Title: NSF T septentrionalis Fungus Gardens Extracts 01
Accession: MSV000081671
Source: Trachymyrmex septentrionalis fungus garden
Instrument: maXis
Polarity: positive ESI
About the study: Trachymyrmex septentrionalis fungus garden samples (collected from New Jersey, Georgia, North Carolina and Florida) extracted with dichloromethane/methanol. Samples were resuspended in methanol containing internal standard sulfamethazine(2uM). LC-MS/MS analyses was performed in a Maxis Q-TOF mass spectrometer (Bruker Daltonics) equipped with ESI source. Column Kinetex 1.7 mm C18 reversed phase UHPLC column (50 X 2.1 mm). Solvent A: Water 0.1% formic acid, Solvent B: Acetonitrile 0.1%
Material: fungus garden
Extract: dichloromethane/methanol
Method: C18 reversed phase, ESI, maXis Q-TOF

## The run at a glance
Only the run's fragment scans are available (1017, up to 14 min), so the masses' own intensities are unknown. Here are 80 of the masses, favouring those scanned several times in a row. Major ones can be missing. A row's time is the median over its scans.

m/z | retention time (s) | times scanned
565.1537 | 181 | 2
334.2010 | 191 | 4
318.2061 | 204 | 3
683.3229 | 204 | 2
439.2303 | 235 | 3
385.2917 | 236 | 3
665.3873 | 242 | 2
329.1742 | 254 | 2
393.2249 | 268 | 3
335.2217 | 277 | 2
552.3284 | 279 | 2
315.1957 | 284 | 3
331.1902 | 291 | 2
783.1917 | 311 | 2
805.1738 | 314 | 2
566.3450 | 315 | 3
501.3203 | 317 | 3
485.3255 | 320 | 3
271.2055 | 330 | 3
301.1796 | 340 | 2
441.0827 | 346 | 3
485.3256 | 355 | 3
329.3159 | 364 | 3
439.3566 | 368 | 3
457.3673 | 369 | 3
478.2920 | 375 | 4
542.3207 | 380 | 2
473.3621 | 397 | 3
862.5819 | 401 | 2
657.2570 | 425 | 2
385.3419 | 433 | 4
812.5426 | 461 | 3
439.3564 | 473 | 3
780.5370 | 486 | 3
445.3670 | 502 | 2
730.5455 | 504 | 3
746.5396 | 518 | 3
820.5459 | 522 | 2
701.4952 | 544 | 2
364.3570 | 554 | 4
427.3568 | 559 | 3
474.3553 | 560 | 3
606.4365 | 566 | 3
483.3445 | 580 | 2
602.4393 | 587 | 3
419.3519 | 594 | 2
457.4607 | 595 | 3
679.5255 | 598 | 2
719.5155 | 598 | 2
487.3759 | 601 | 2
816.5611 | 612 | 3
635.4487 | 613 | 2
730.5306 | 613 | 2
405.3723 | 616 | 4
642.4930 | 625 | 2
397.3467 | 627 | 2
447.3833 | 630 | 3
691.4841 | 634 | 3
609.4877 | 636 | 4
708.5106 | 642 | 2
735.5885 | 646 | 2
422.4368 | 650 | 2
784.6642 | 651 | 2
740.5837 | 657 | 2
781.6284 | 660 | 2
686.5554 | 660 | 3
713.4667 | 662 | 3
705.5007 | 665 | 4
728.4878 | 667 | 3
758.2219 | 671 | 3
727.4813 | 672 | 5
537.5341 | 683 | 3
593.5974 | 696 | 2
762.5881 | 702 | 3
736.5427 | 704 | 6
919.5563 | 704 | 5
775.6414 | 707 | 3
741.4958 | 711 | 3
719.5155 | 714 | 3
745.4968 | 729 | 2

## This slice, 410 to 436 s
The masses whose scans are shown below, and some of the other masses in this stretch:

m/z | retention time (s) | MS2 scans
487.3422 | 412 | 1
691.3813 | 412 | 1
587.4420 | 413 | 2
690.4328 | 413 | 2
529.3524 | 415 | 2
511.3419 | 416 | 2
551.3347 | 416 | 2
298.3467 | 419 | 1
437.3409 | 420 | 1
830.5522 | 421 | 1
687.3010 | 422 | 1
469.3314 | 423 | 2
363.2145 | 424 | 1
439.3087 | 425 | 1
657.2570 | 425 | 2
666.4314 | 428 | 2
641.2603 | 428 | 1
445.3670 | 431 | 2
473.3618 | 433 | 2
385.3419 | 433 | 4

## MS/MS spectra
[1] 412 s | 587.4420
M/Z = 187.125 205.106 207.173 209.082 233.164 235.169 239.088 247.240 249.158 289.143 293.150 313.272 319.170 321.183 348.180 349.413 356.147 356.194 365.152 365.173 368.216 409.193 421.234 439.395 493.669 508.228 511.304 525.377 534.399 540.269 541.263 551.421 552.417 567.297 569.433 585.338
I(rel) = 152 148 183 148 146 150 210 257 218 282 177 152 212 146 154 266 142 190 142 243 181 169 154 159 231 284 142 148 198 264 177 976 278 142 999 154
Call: Neutral losses: H2O to 569.433, 2 H2O to 551.421.

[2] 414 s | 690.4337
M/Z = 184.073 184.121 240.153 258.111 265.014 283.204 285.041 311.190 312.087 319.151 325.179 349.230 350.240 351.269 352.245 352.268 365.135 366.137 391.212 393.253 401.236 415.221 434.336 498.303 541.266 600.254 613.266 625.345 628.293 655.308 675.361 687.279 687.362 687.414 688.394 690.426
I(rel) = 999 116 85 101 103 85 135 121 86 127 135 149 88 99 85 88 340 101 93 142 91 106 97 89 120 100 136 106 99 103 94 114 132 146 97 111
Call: Tentatively the lipid PS 29:2 (C35H64NO10P, [M+H]+). A better scan would help confirm this.
Assigned peaks:
  690.426 C35H65NO10P+ precursor
  393.253 C23H38O3P+
  365.135 C15H26O8P+
  352.268 C17H38NO6+
  351.269 C25H35O+
  325.179 C21H25O3+
  319.151 C11H28O8P+
  312.087 C17H14NO5+
  283.204 C13H32O4P+
  258.111 C15H16NO3+
  184.073 C5H15NO4P+

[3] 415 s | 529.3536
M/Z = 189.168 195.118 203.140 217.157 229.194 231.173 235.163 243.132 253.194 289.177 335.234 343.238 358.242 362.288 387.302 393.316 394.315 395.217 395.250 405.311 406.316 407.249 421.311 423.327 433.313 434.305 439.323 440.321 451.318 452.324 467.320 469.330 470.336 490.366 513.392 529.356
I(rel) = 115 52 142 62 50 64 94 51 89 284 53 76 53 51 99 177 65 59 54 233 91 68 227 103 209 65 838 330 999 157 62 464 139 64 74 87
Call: Tentative composition C32H49O6+. A better scan would help confirm this.

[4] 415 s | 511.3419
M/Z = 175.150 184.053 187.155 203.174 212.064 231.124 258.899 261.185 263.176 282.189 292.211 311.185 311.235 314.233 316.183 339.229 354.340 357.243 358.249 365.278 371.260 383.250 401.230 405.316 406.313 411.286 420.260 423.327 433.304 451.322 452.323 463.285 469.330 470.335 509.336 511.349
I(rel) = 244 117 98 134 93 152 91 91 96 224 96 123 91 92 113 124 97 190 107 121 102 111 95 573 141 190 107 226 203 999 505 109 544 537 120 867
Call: Neutral losses: C2H2O to 469.330, C2H4O2 to 451.322.

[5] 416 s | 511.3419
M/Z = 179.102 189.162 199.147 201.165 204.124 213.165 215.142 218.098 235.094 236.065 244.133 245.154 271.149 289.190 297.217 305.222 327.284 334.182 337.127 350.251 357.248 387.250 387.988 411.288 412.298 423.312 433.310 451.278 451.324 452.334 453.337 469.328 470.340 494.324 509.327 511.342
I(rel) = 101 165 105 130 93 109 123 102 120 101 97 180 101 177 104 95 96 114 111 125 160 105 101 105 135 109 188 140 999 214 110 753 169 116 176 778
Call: Tentative composition C32H47O5+.

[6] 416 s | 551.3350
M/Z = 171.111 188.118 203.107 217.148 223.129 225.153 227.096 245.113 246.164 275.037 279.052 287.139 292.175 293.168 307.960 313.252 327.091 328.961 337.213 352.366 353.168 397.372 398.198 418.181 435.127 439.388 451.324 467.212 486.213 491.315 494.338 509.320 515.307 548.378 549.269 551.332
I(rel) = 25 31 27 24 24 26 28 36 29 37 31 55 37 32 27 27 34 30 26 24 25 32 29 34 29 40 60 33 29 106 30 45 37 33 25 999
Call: Tentative composition C32H48NaO6+. A better scan would help confirm this.

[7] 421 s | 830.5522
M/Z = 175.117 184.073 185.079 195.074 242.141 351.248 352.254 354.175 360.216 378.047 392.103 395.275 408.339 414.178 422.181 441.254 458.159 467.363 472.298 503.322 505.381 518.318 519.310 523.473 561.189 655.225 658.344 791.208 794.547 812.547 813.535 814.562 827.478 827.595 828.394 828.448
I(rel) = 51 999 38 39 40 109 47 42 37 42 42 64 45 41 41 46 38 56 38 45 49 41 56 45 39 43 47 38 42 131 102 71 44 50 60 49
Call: Composition C44H81NO11P+; not identified further.
Assigned peaks:
  523.473 C33H63O4+
  505.381 C31H54O3P+
  467.363 C28H52O3P+
  441.254 C27H38O3P+
  422.181 C21H28NO8+
  395.275 C30H35+
  184.073 C5H15NO4P+

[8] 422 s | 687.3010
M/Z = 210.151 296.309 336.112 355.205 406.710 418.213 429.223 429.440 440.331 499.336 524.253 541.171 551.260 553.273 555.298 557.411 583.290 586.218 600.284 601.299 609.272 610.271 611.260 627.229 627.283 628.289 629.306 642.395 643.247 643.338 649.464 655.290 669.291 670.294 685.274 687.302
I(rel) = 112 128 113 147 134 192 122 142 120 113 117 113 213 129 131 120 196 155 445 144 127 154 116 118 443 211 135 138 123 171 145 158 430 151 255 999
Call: Tentative composition C37H43N4O9+.
Assigned peaks:
  687.302 C37H43N4O9+ precursor
  669.291 C37H41N4O8+ (H2O lost)
  627.283 C35H39N4O7+ (C2H4O2 lost)
  611.260 C35H37N3O7+•
  609.272 C35H37N4O6+ (C2H6O3 lost)
  600.284 C35H40N2O7+•
  586.218 C32H32N3O8+
  555.298 C33H39N4O4+
  551.260 C30H37N3O7+•
  541.171 C29H25N4O7+
  524.253 C32H34N3O4+
  418.213 C25H28N3O3+
  355.205 C26H27O+
  336.112 C22H14N3O+

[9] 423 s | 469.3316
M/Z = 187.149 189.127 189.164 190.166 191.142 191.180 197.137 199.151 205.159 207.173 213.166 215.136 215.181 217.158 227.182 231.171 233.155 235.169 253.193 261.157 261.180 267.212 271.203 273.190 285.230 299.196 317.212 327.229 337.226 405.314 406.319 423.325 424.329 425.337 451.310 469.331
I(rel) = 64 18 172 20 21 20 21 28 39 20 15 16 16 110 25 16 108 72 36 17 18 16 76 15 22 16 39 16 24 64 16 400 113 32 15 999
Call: [M+H]+ of C30H44O4; a weak lead is 3-oxoglycyrrhetinic acid, CC1(C(=O)O)CCC2(C)CCC3(C)C(=CC(=O)C4C5(C)CCC(=O)C(C)(C)C5CCC43C)C2C1 or something close to it.
Assigned peaks:
  469.331 C30H45O4+ precursor
  423.325 C29H43O2+ (CH2O2 lost)
  405.314 C29H41O+ (CH2O2 + H2O lost)
  317.212 C20H29O3+
  235.169 C15H23O2+
  217.158 C15H21O+
  205.159 C14H21O+
  191.180 C14H23+
  191.142 C13H19O+
  189.164 C14H21+
  189.127 C13H17O+
Candidates for C30H44O4 [M+H]+, with the chance of each:
  12% 3-oxoglycyrrhetinic acid, CC1(C(=O)O)CCC2(C)CCC3(C)C(=CC(=O)C4C5(C)CCC(=O)C(C)(C)C5CCC43C)C2C1
  88% none of these

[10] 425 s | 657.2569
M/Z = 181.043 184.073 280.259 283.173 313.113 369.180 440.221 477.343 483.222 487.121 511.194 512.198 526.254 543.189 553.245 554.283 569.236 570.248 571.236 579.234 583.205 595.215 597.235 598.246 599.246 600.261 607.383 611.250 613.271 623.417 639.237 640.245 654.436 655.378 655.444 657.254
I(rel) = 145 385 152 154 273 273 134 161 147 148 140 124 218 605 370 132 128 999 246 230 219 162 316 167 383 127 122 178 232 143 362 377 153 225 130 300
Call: Neutral losses: CH2O2 to 611.250, C2H4O2 to 597.235.

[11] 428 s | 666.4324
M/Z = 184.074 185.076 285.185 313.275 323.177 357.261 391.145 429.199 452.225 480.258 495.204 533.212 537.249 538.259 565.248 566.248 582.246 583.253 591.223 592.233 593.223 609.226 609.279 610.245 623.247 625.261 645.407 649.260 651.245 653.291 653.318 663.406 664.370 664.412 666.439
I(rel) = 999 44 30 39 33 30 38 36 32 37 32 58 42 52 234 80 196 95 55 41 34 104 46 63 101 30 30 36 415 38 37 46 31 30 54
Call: Tentative composition C33H65NO10P+. Much of the strong signal is not assigned to this ion.

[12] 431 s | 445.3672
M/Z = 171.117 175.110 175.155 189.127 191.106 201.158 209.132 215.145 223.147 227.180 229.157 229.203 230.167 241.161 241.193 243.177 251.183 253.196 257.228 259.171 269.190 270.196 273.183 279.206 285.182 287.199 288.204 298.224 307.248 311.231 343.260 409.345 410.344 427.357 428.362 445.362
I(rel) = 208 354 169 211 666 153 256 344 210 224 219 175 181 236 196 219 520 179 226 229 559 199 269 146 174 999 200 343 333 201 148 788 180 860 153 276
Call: C29H49O3+; most likely C29H48O3 as [M+H]+. No structure assigned.

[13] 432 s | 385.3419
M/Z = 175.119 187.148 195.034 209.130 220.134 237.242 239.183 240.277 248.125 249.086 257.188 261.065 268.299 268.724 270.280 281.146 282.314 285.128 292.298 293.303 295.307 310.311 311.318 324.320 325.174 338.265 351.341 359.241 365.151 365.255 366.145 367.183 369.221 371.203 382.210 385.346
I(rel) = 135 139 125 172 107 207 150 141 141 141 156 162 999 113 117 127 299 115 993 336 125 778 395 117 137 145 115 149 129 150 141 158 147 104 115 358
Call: Tentative composition C22H45N2O3+.

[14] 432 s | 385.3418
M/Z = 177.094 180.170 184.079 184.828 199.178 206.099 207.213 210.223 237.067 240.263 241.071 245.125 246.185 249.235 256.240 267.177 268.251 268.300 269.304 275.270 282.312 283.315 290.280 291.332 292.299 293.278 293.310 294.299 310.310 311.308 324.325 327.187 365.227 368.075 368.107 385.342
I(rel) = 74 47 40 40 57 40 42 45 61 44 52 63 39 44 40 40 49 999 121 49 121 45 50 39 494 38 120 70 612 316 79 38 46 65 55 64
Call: Tentative composition C22H45N2O3+. A better scan would help confirm this.
Assigned peaks:
  385.342 C22H45N2O3+ precursor
  324.325 C21H42NO+ (CH3NO2 lost)
  310.310 C20H40NO+ (C2H5NO2 lost)
  292.299 C20H38N+ (C2H7NO3 lost)
  275.270 C15H35N2O2+
  268.300 C18H38N+

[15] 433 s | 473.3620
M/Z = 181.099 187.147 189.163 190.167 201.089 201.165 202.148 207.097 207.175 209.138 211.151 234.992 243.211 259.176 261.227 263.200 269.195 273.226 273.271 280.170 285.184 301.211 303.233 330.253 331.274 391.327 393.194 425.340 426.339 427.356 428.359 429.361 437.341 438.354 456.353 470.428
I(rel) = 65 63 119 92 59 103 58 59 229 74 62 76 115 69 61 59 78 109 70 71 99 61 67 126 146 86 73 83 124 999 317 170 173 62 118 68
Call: C30H49O4+; most likely C30H48O4 as [M+H]+. No structure assigned.

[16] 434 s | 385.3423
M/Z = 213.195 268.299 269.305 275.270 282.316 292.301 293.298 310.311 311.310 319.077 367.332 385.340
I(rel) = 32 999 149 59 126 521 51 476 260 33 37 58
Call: C22H45N2O3+; most likely C22H44N2O3 as [M+H]+. No structure assigned.
Assigned peaks:
  385.340 C22H45N2O3+ precursor
  310.311 C20H40NO+ (C2H5NO2 lost)
  292.301 C20H38N+ (C2H7NO3 lost)
  282.316 C19H40N+
  275.270 C15H35N2O2+
  268.299 C18H38N+

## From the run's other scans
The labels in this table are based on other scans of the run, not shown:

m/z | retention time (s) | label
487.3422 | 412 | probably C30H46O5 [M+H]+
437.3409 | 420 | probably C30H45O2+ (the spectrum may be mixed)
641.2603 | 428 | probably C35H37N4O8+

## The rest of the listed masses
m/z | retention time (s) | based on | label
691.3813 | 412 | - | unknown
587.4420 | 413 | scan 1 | unknown
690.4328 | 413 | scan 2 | tentatively PS 29:2, C35H64NO10P [M+H]+
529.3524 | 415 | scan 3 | tentatively C32H49O6+
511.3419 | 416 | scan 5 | tentatively C32H47O5+
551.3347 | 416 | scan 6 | tentatively C32H48NaO6+
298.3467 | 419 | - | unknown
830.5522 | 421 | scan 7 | C44H81NO11P+
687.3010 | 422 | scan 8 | tentatively C37H43N4O9+
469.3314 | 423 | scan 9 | tentatively 3-oxoglycyrrhetinic acid or an isomer, C30H44O4 [M+H]+
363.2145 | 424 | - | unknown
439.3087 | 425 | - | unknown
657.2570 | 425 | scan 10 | unknown
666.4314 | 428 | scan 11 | tentatively C33H65NO10P+ (the spectrum may be mixed)
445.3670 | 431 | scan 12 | probably C29H48O3 [M+H]+
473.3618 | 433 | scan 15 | probably C30H48O4 [M+H]+
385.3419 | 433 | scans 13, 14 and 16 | probably C22H44N2O3 [M+H]+